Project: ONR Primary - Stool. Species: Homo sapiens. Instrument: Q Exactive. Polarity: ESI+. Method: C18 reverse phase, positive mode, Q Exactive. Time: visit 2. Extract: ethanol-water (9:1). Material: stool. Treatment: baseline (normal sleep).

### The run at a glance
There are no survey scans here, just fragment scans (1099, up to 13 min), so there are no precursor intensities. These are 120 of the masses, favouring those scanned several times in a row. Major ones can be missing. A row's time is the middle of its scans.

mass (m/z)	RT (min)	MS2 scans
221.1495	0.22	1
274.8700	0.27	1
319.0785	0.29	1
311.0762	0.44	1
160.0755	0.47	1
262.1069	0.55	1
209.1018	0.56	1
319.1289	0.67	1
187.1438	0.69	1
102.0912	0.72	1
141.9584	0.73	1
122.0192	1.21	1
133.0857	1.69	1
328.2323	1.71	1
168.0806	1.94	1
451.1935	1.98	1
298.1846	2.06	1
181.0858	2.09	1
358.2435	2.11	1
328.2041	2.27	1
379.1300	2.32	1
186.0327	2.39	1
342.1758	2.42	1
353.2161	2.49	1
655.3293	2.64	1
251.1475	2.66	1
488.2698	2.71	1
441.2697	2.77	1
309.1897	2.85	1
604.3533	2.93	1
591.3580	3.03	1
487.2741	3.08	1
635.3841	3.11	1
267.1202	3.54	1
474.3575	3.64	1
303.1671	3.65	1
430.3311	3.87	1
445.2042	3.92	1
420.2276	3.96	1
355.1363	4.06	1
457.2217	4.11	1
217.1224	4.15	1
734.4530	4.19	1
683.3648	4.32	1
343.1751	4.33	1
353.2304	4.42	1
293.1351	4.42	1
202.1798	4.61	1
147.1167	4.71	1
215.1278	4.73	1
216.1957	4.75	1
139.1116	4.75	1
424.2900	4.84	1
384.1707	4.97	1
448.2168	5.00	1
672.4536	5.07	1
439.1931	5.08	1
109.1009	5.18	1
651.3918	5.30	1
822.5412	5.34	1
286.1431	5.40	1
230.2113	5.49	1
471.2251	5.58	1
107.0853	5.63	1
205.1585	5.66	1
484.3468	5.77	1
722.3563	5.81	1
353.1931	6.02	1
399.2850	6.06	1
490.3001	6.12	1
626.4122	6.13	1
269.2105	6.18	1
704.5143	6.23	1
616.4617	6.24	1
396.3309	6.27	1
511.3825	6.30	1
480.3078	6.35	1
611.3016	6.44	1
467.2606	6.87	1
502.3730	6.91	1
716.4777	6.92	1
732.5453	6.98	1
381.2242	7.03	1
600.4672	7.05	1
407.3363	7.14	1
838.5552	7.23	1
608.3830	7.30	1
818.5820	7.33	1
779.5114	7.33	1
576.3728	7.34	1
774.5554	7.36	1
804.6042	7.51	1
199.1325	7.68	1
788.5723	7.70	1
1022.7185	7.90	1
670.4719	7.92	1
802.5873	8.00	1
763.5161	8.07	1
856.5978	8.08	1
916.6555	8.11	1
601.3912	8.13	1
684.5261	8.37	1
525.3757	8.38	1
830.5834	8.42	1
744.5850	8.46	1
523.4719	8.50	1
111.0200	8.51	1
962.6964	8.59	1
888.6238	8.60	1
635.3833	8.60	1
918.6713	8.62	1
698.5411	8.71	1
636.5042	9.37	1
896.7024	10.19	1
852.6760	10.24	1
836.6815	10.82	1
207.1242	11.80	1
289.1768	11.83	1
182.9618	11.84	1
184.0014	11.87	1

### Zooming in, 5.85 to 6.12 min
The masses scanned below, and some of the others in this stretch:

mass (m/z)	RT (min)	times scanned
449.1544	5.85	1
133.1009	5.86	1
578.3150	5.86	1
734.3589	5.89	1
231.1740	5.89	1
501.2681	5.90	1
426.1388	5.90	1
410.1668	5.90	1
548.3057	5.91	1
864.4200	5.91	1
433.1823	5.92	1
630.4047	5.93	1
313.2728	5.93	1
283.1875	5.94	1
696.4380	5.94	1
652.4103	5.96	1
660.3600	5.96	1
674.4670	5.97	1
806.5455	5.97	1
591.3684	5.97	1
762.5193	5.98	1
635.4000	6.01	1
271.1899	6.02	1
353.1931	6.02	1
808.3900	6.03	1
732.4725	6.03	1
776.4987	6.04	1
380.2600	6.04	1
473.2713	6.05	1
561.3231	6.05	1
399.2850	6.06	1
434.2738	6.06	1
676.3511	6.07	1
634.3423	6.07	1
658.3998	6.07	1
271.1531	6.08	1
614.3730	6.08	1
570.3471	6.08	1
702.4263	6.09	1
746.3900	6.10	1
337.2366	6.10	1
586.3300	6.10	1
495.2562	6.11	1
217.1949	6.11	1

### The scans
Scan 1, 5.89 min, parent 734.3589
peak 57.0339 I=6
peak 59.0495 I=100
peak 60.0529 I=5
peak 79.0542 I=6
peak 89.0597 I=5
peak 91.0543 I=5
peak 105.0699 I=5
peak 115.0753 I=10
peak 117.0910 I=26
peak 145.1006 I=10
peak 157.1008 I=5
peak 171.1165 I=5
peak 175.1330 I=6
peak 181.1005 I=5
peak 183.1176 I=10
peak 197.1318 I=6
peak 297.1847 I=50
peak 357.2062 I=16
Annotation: Best ion formula, uncertain: C34H56NO16+. Estimated probability 0.59.
Peak formulas, by exact mass: 357.2062: C22H29O4+; 297.1847: C20H25O2+; 197.1318: C15H17+; 183.1176: C14H15+; 181.1005: C14H13+; 175.1330: C9H19O3+; 171.1165: C13H15+; 157.1008: C12H13+; 145.1006: C11H13+; 117.0910: C6H13O2+; 115.0753: C6H11O2+; 105.0699: C8H9+; 91.0543: C7H7+; 89.0597: C4H9O2+; 79.0542: C6H7+; 59.0495: C3H7O+; 57.0339: C3H5O+

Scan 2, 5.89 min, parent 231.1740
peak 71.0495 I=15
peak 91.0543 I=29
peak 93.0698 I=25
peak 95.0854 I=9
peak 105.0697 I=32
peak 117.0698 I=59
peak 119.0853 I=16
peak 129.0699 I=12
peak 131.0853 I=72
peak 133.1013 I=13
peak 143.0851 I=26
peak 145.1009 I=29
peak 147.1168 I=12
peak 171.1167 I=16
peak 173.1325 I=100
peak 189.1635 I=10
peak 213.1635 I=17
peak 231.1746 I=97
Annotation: Composition C16H23O+; not identified further. Estimated probability 0.99.
Peak formulas, by exact mass: 231.1746: precursor; 213.1635: C16H21+; 189.1635: C14H21+; 173.1325: C13H17+; 171.1167: C13H15+; 147.1168: C11H15+; 145.1009: C11H13+; 143.0851: C11H11+; 131.0853: C10H11+; 129.0699: C10H9+; 119.0853: C9H11+; 117.0698: C9H9+; 105.0697: C8H9+; 95.0854: C7H11+; 93.0698: C7H9+; 91.0543: C7H7+; 71.0495: C4H7O+

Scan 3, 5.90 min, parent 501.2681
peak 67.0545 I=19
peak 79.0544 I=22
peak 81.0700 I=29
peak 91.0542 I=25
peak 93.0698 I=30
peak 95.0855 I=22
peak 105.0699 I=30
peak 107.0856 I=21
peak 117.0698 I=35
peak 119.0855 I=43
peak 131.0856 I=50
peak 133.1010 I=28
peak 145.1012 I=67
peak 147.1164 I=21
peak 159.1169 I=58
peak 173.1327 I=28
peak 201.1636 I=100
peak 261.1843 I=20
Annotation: Best ion formula, uncertain: C25H41O10+. Estimated probability 0.88.
Peak formulas, by exact mass: 261.1843: C17H25O2+; 201.1636: C15H21+; 173.1327: C13H17+; 159.1169: C12H15+; 147.1164: C11H15+; 145.1012: C11H13+; 131.0856: C10H11+; 119.0855: C9H11+; 117.0698: C9H9+; 107.0856: C8H11+; 105.0699: C8H9+; 95.0855: C7H11+; 93.0698: C7H9+; 91.0542: C7H7+; 81.0700: C6H9+; 79.0544: C6H7+; 67.0545: C5H7+

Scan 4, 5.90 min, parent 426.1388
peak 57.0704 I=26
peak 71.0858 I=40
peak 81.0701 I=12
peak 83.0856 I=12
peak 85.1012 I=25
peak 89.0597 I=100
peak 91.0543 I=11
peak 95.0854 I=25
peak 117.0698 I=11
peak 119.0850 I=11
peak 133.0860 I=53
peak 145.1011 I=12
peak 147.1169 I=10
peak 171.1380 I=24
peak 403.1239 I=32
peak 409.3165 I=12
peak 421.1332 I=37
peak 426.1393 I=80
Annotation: Formula only (level 4): ion C19H24NO10+; adduct uncertain.
Peak formulas, by exact mass: 426.1393: precursor; 171.1380: C10H19O2+; 147.1169: C11H15+; 145.1011: C11H13+; 119.0850: C9H11+; 117.0698: C9H9+; 95.0854: C7H11+; 91.0543: C7H7+; 89.0597: C4H9O2+; 85.1012: C6H13+; 83.0856: C6H11+; 81.0701: C6H9+; 71.0858: C5H11+; 57.0704: C4H9+

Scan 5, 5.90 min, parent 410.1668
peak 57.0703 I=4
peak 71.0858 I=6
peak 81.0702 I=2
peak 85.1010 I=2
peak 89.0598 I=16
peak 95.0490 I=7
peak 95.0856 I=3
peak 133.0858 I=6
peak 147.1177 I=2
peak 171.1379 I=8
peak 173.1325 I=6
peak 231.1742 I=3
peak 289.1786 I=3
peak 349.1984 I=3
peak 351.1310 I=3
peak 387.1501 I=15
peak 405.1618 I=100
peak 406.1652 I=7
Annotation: Low-mass fragments fit 173.1325 C13H17+, 171.1379 C10H19O2+, 95.0490 C6H7O+, 89.0598 C4H9O2+, 71.0858 C5H11+. Possible markers: 89.0598 (polyethylene glycol unit). No confident formula. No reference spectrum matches.

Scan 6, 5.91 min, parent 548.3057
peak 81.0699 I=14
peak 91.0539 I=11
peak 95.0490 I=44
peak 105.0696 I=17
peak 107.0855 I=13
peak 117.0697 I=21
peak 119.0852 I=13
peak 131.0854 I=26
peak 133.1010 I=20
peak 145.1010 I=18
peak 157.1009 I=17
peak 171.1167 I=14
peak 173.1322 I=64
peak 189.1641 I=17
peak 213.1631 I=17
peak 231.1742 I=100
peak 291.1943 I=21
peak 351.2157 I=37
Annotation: Ion C26H46NO11+, likely [M+NH4]+ of C26H42O11; structure open. Estimated probability 0.93.
Peak formulas, by exact mass: 351.2157: C20H31O5+; 291.1943: C18H27O3+; 231.1742: C16H23O+; 213.1631: C16H21+; 189.1641: C14H21+; 173.1322: C13H17+; 171.1167: C13H15+; 157.1009: C12H13+; 145.1010: C11H13+; 131.0854: C10H11+; 119.0852: C9H11+; 117.0697: C9H9+; 107.0855: C8H11+; 105.0696: C8H9+; 95.0490: C6H7O+; 91.0539: C7H7+; 81.0699: C6H9+

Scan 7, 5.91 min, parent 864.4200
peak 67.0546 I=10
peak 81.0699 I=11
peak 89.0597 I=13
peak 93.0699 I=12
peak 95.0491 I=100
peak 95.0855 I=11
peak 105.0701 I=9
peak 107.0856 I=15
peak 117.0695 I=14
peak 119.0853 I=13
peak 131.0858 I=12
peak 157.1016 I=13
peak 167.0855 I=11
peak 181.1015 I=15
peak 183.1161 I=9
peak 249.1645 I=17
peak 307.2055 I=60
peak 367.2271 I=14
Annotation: Low-mass fragments fit 157.1016 C12H13+, 131.0858 C10H11+, 119.0853 C9H11+, 117.0695 C9H9+, 107.0856 C8H11+, 105.0701 C8H9+, 95.0855 C7H11+, 95.0491 C6H7O+, 93.0699 C7H9+, 89.0597 C4H9O2+, 81.0699 C6H9+, 67.0546 C5H7+. No confident formula. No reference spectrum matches.

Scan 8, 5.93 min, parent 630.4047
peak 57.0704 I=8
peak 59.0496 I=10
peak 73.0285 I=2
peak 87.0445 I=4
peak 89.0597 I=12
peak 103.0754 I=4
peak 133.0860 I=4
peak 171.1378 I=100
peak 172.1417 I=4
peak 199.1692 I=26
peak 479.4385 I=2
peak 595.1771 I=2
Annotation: Ion C29H60NO13+, likely [M+NH4]+ of C29H56O13; structure open. Estimated probability 0.96.
Peak formulas, by exact mass: 199.1692: C12H23O2+; 171.1378: C10H19O2+; 103.0754: C5H11O2+; 89.0597: C4H9O2+; 59.0496: C3H7O+; 57.0704: C4H9+
Possible structures for C29H56O13 [M+NH4]+ (probability): CCCCCCCC(=O)OCCOCCOCCOCCOCCOCCOCCOCCOCCOCCC(=O)O 0.42; CCCCCCCC(=O)OCCOCCOCCOCCOCCOCCOCCOCCOCCOCC(=O)OC 0.14; CCCCC(CC)C(=O)OCCOCCOCCOCCOCCOCCOCCOCCOCCOCCC(=O)O 0.08; not listed 0.36

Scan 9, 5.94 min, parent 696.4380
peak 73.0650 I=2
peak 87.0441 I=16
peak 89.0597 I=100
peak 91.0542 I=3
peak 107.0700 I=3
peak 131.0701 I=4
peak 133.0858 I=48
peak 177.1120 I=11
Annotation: HO-PEG15-OH, OCCOCCOCCOCCOCCOCCOCCOCCOCCOCCOCCOCCOCCOCCOCCO or a close isomer (C30H62O16, [M+NH4]+). Estimated probability 0.92. Likely class: Organooxygen compounds.
Peak formulas, by exact mass: 177.1120: C8H17O4+; 131.0701: C6H11O3+; 89.0597: C4H9O2+; 87.0441: C4H7O2+
Possible structures for C30H62O16 [M+NH4]+ (probability): HO-PEG15-OH, OCCOCCOCCOCCOCCOCCOCCOCCOCCOCCOCCOCCOCCOCCOCCO 0.45; not listed 0.55

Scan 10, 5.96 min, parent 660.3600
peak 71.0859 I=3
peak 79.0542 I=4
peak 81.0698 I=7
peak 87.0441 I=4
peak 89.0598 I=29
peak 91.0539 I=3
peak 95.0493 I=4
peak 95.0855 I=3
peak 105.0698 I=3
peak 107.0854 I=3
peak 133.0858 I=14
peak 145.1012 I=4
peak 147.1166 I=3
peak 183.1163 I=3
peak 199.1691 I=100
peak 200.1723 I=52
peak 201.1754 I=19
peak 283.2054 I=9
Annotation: Low-mass fragments fit 89.0598 C4H9O2+, 81.0698 C6H9+. Possible markers: 89.0598 (polyethylene glycol unit). No confident formula. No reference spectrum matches.

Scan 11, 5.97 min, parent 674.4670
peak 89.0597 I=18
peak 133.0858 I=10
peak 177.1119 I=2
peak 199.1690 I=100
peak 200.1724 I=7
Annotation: [M+NH4]+ of C32H64O13, probably CCCCCCCCCC(=O)OCCOCCOCCOCCOCCOCCOCCOCCOCCOCCOCCO. Estimated probability 0.75.
Peak formulas, by exact mass: 199.1690: C12H23O2+; 89.0597: C4H9O2+
Possible structures for C32H64O13 [M+NH4]+ (probability): CCCCCCCCCC(=O)OCCOCCOCCOCCOCCOCCOCCOCCOCCOCCOCCO 0.75; not listed 0.25

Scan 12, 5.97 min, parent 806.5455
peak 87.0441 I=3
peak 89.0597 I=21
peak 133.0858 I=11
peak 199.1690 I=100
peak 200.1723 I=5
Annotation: [M+NH4]+ of C38H76O16, probably CCCCCCCCCC(=O)OCCOCCOCCOCCOCCOCCOCCOCCOCCOCCOCCOCCOCCOCCO. Estimated probability 0.73. Likely class: Fatty Acyls.
Peak formulas, by exact mass: 199.1690: C12H23O2+; 89.0597: C4H9O2+
Possible structures for C38H76O16 [M+NH4]+ (probability): CCCCCCCCCC(=O)OCCOCCOCCOCCOCCOCCOCCOCCOCCOCCOCCOCCOCCOCCO 0.73; not listed 0.27

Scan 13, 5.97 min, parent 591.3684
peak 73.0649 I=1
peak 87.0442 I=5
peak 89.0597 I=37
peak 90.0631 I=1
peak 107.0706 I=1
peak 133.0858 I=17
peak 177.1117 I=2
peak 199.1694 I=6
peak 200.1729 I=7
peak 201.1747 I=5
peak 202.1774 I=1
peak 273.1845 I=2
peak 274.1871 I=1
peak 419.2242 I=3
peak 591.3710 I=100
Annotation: Low-mass fragments fit 89.0597 C4H9O2+, 87.0442 C4H7O2+. Possible markers: 89.0597 (polyethylene glycol unit). No confident formula. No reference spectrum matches.

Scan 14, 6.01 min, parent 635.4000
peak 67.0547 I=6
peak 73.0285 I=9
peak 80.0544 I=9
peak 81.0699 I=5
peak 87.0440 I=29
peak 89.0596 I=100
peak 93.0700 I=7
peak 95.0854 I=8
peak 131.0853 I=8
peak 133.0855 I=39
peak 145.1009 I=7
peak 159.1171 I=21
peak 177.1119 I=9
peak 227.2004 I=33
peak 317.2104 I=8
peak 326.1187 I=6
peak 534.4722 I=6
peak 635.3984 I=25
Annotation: Tentative formulas, best first: C32H59O12+, score 0.76; C33H55N4O8+, score 0.17. The first would be C32H58O12 as [M+H]+. If C32H59O12+: assigned product ions: 317.2104 C20H29O3+, 227.2004 C14H27O2+, 177.1119 C8H17O4+, 159.1171 C12H15+, 145.1009 C11H13+, 131.0853 C10H11+, 95.0854 C7H11+, 93.0700 C7H9+, 89.0596 C4H9O2+, 87.0440 C4H7O2+, 81.0699 C6H9+, 73.0285 C3H5O2+, 67.0547 C5H7+. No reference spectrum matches.

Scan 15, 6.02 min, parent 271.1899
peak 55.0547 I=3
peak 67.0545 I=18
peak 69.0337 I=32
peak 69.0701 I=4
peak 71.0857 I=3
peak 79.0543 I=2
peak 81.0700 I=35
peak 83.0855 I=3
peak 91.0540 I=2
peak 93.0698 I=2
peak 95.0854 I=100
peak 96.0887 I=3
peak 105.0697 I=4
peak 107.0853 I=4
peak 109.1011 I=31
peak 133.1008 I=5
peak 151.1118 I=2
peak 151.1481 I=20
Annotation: Ion C15H27O4+, likely [M+H]+ of C15H26O4; structure open. Estimated probability 0.89.
Peak formulas, by exact mass: 151.1481: C11H19+; 109.1011: C8H13+; 107.0853: C8H11+; 105.0697: C8H9+; 95.0854: C7H11+; 81.0700: C6H9+; 69.0701: C5H9+; 69.0337: C4H5O+; 67.0545: C5H7+

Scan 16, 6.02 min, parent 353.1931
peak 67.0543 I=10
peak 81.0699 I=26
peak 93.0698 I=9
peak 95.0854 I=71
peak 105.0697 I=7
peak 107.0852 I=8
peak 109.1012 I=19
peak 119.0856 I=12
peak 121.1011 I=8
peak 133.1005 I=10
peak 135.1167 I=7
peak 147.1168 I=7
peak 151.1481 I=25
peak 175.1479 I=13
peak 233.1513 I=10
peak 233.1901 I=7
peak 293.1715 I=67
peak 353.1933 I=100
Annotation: Ion C17H30NaO6+, likely [M+Na]+ of C17H30O6; structure open. Estimated probability 0.97.
Peak formulas, by exact mass: 353.1933: precursor; 293.1715: C15H26NaO4+; 233.1901: C16H25O+; 233.1513: C13H22NaO2+; 175.1479: C13H19+; 151.1481: C11H19+; 147.1168: C11H15+; 135.1167: C10H15+; 121.1011: C9H13+; 119.0856: C9H11+; 109.1012: C8H13+; 107.0852: C8H11+; 105.0697: C8H9+; 95.0854: C7H11+; 93.0698: C7H9+; 81.0699: C6H9+; 67.0543: C5H7+

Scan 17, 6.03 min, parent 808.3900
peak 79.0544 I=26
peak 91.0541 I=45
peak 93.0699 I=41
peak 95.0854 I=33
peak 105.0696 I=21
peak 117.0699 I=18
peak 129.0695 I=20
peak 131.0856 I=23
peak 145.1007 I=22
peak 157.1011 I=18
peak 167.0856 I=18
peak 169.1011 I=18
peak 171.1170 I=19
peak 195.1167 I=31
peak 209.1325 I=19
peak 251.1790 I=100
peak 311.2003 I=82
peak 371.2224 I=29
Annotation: Low-mass fragments fit 171.1170 C13H15+, 169.1011 C13H13+, 157.1011 C12H13+, 145.1007 C11H13+, 131.0856 C10H11+, 129.0695 C10H9+, 117.0699 C9H9+, 105.0696 C8H9+, 95.0854 C7H11+, 93.0699 C7H9+, 91.0541 C7H7+, 79.0544 C6H7+. Possible markers: 91.0541 (benzyl or tropylium). No confident formula. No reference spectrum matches.

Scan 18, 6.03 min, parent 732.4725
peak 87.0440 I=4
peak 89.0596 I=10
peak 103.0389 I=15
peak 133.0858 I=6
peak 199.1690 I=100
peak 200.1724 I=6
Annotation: [M+NH4]+ of C34H66O15; best candidate, uncertain: CCCCCCCCCC(=O)OCCOCCOCCOCCOCCOCCOCCOCCOCCOCCOCCOCC(=O)O. Estimated probability 0.56. Likely class: Carboxylic acids and derivatives.
Peak formulas, by exact mass: 199.1690: C12H23O2+; 103.0389: C4H7O3+; 89.0596: C4H9O2+; 87.0440: C4H7O2+
Possible structures for C34H66O15 [M+NH4]+ (probability): CCCCCCCCCC(=O)OCCOCCOCCOCCOCCOCCOCCOCCOCCOCCOCCOCC(=O)O 0.56; CCCCCCCCCC(=O)OCCOC(=O)COCCOCCOCCOCCOCCOCCOCCOCCOCCOCCO (in silico) 0.05; not listed 0.39

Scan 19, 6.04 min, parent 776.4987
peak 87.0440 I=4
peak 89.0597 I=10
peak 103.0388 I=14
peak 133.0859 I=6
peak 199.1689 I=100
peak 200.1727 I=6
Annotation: Ion C36H74NO16+, likely [M+NH4]+ of C36H70O16; structure open. Estimated probability 0.95.
Peak formulas, by exact mass: 199.1689: C12H23O2+; 103.0388: C4H7O3+; 89.0597: C4H9O2+
Possible structures for C36H70O16 [M+NH4]+ (probability): CCCCCCCCCC(=O)OCCOCCOCCOCCOCCOCCOCCOCCOCCOCCOCCOCCOCC(=O)O 0.45; CCCCCCCCCC(=O)OCCOC(=O)COCCOCCOCCOCCOCCOCCOCCOCCOCCOCCOCCO (in silico) 0.05; not listed 0.50

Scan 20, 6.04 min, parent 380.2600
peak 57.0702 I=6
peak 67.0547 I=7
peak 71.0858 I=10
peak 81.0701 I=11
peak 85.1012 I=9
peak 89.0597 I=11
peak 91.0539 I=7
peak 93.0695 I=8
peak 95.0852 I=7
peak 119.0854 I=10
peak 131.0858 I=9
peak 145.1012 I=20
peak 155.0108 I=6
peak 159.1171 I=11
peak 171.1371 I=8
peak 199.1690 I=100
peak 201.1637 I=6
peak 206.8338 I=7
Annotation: Low-mass fragments fit 159.1171 C12H15+, 145.1012 C11H13+, 131.0858 C10H11+, 119.0854 C9H11+, 95.0852 C7H11+, 93.0695 C7H9+, 91.0539 C7H7+, 89.0597 C4H9O2+, 85.1012 C6H13+, 81.0701 C6H9+, 71.0858 C5H11+, 67.0547 C5H7+, 57.0702 C4H9+. No confident formula. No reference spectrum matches.

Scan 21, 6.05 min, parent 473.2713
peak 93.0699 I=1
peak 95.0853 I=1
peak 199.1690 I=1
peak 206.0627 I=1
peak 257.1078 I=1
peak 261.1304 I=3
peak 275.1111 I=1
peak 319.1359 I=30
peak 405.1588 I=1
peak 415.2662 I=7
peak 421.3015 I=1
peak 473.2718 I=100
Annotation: [M+Na]+ of C22H42O9; best candidate, uncertain: CCCCCCCCCC(=O)OCCOCCOCCOCCOCCOCC(=O)O. Estimated probability 0.56.
Peak formulas, by exact mass: 473.2718: precursor; 415.2662: C20H40NaO7+; 319.1359: C12H24NaO8+; 261.1304: C10H22NaO6+
Possible structures for C22H42O9 [M+Na]+ (probability): CCCCCCCCCC(=O)OCCOCCOCCOCCOCCOCC(=O)O 0.56; not listed 0.44

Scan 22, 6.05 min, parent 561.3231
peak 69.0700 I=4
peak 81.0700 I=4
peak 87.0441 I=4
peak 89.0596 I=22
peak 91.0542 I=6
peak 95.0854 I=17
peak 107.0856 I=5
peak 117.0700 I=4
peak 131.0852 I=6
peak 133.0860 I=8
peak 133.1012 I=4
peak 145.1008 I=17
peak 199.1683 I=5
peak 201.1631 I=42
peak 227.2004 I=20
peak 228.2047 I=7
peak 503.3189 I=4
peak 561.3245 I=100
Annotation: Low-mass fragments fit 145.1008 C11H13+, 131.0852 C10H11+, 117.0700 C9H9+, 107.0856 C8H11+, 95.0854 C7H11+, 91.0542 C7H7+, 89.0596 C4H9O2+, 87.0441 C4H7O2+, 81.0700 C6H9+, 69.0700 C5H9+. Possible markers: 89.0596 (polyethylene glycol unit). No confident formula. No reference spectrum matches.

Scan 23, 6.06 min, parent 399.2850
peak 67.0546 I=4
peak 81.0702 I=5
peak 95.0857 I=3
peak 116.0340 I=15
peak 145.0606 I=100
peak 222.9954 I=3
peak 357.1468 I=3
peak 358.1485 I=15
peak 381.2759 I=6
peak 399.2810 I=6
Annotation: Composition C21H39N2O5+; not identified further. Estimated probability 0.92. Likely class: Carboxylic acids and derivatives.
Peak formulas, by exact mass: 399.2810: precursor; 381.2759: C21H37N2O4+; 145.0606: C5H9N2O3+; 116.0340: C4H6NO3+; 81.0702: C6H9+

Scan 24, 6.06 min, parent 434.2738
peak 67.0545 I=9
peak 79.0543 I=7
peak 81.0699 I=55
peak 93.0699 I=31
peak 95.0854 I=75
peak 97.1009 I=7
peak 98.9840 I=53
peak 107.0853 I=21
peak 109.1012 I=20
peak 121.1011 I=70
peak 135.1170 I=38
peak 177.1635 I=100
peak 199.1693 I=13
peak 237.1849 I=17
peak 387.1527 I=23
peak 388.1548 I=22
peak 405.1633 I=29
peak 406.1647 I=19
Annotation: Ion C21H40NO8+, likely [M+NH4]+ of C21H36O8; structure open. Estimated probability 0.95.
Peak formulas, by exact mass: 237.1849: C15H25O2+; 199.1693: C12H23O2+; 177.1635: C13H21+; 135.1170: C10H15+; 121.1011: C9H13+; 109.1012: C8H13+; 107.0853: C8H11+; 97.1009: C7H13+; 95.0854: C7H11+; 93.0699: C7H9+; 81.0699: C6H9+; 79.0543: C6H7+; 67.0545: C5H7+

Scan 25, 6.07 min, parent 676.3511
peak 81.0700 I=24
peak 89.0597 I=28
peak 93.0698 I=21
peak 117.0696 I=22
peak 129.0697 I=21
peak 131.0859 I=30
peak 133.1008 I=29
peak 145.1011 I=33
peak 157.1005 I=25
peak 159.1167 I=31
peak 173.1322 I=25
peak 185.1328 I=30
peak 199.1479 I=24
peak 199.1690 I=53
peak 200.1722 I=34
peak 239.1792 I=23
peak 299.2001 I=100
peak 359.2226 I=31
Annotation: Low-mass fragments fit 173.1322 C13H17+, 159.1167 C12H15+, 157.1005 C12H13+, 145.1011 C11H13+, 131.0859 C10H11+, 129.0697 C10H9+, 117.0696 C9H9+, 93.0698 C7H9+, 89.0597 C4H9O2+, 81.0700 C6H9+. Possible markers: 89.0597 (polyethylene glycol unit). No confident formula. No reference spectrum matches.

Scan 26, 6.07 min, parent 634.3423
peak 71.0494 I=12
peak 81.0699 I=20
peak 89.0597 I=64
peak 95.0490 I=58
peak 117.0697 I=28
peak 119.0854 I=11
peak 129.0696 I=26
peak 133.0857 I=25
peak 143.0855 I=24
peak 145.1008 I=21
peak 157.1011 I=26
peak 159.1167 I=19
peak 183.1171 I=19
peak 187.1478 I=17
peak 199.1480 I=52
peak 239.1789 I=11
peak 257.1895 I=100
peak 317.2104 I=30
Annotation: Ion C30H52NO13+, likely [M+NH4]+ of C30H48O13; structure open. Estimated probability 0.96.
Peak formulas, by exact mass: 317.2104: C20H29O3+; 257.1895: C18H25O+; 239.1789: C18H23+; 199.1480: C15H19+; 187.1478: C14H19+; 183.1171: C14H15+; 159.1167: C12H15+; 157.1011: C12H13+; 145.1008: C11H13+; 143.0855: C11H11+; 129.0696: C10H9+; 119.0854: C9H11+; 117.0697: C9H9+; 95.0490: C6H7O+; 89.0597: C4H9O2+; 81.0699: C6H9+; 71.0494: C4H7O+

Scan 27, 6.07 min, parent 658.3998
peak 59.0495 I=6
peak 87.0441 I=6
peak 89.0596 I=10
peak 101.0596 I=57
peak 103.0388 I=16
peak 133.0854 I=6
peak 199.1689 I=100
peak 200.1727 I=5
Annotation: Ion C30H60NO14+, likely [M+NH4]+ of C30H56O14; structure open. Estimated probability 0.95.
Peak formulas, by exact mass: 199.1689: C12H23O2+; 103.0388: C4H7O3+; 101.0596: C5H9O2+; 89.0596: C4H9O2+; 87.0441: C4H7O2+; 59.0495: C3H7O+

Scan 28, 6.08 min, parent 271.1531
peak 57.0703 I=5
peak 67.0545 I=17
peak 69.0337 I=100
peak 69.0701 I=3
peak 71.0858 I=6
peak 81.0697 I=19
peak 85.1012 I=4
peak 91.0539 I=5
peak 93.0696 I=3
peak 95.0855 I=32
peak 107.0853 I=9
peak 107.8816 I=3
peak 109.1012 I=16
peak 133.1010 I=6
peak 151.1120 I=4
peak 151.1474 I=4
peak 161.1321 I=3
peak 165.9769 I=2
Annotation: Best ion formula, uncertain: C14H23O5+. Estimated probability 0.90.
Peak formulas, by exact mass: 109.1012: C8H13+; 107.0853: C8H11+; 95.0855: C7H11+; 91.0539: C7H7+; 81.0697: C6H9+; 71.0858: C5H11+; 69.0337: C4H5O+; 67.0545: C5H7+; 57.0703: C4H9+
Possible structures for C14H22O5 [M+H]+ (probability): Cc1c(O)cc(CC(O)C(C)C(O)C(C)C)oc1=O 0.13; not listed 0.87

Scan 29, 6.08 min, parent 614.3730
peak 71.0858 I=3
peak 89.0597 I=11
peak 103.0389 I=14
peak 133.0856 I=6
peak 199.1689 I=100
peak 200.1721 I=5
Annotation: Ion C28H56NO13+, likely [M+NH4]+ of C28H52O13; structure open. Estimated probability 0.98.
Peak formulas, by exact mass: 199.1689: C12H23O2+; 103.0389: C4H7O3+; 89.0597: C4H9O2+

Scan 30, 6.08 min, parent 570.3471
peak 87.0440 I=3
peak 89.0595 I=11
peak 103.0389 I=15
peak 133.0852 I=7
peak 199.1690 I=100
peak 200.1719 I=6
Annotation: Ion C26H52NO12+, likely [M+NH4]+ of C26H48O12; structure open. Estimated probability 0.95.
Peak formulas, by exact mass: 199.1690: C12H23O2+; 103.0389: C4H7O3+; 89.0595: C4H9O2+

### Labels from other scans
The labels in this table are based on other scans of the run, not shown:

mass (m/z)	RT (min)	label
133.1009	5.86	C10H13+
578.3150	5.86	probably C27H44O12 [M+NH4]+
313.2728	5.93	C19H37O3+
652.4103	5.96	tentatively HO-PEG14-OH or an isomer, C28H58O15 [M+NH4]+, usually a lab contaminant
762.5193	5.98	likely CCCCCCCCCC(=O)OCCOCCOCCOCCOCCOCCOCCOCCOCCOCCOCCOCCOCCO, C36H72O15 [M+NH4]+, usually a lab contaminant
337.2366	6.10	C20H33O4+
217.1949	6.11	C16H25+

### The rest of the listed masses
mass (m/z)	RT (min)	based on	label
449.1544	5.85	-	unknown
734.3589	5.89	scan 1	tentatively C34H56NO16+
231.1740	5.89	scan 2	C16H23O+
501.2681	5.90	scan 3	tentatively C25H41O10+
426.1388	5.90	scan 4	C19H24NO10+
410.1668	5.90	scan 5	unknown
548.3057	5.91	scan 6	probably C26H42O11 [M+NH4]+
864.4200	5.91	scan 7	unknown
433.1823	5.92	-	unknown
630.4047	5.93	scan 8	probably C29H56O13 [M+NH4]+
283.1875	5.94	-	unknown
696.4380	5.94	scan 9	HO-PEG15-OH or an isomer, C30H62O16 [M+NH4]+, usually a lab contaminant
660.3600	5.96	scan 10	unknown
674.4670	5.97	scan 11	likely CCCCCCCCCC(=O)OCCOCCOCCOCCOCCOCCOCCOCCOCCOCCOCCO, C32H64O13 [M+NH4]+, usually a lab contaminant
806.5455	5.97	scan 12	likely CCCCCCCCCC(=O)OCCOCCOCCOCCOCCOCCOCCOCCOCCOCCOCCOCCOCCOCCO, C38H76O16 [M+NH4]+, usually a lab contaminant
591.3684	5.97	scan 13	unknown
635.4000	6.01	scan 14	unknown
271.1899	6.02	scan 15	probably C15H26O4 [M+H]+
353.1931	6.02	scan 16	probably C17H30O6 [M+Na]+
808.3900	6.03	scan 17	unknown
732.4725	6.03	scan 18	tentatively CCCCCCCCCC(=O)OCCOCCOCCOCCOCCOCCOCCOCCOCCOCCOCCOCC(=O)O, C34H66O15 [M+NH4]+, usually a lab contaminant
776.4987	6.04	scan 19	probably C36H70O16 [M+NH4]+
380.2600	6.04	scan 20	unknown
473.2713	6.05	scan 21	tentatively CCCCCCCCCC(=O)OCCOCCOCCOCCOCCOCC(=O)O, C22H42O9 [M+Na]+, usually a lab contaminant
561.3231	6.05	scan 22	unknown
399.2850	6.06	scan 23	C21H39N2O5+
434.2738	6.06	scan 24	probably C21H36O8 [M+NH4]+
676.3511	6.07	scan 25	unknown
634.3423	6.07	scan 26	probably C30H48O13 [M+NH4]+
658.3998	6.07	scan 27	probably C30H56O14 [M+NH4]+
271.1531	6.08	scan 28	tentatively C14H23O5+
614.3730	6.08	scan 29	probably C28H52O13 [M+NH4]+
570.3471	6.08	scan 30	probably C26H48O12 [M+NH4]+
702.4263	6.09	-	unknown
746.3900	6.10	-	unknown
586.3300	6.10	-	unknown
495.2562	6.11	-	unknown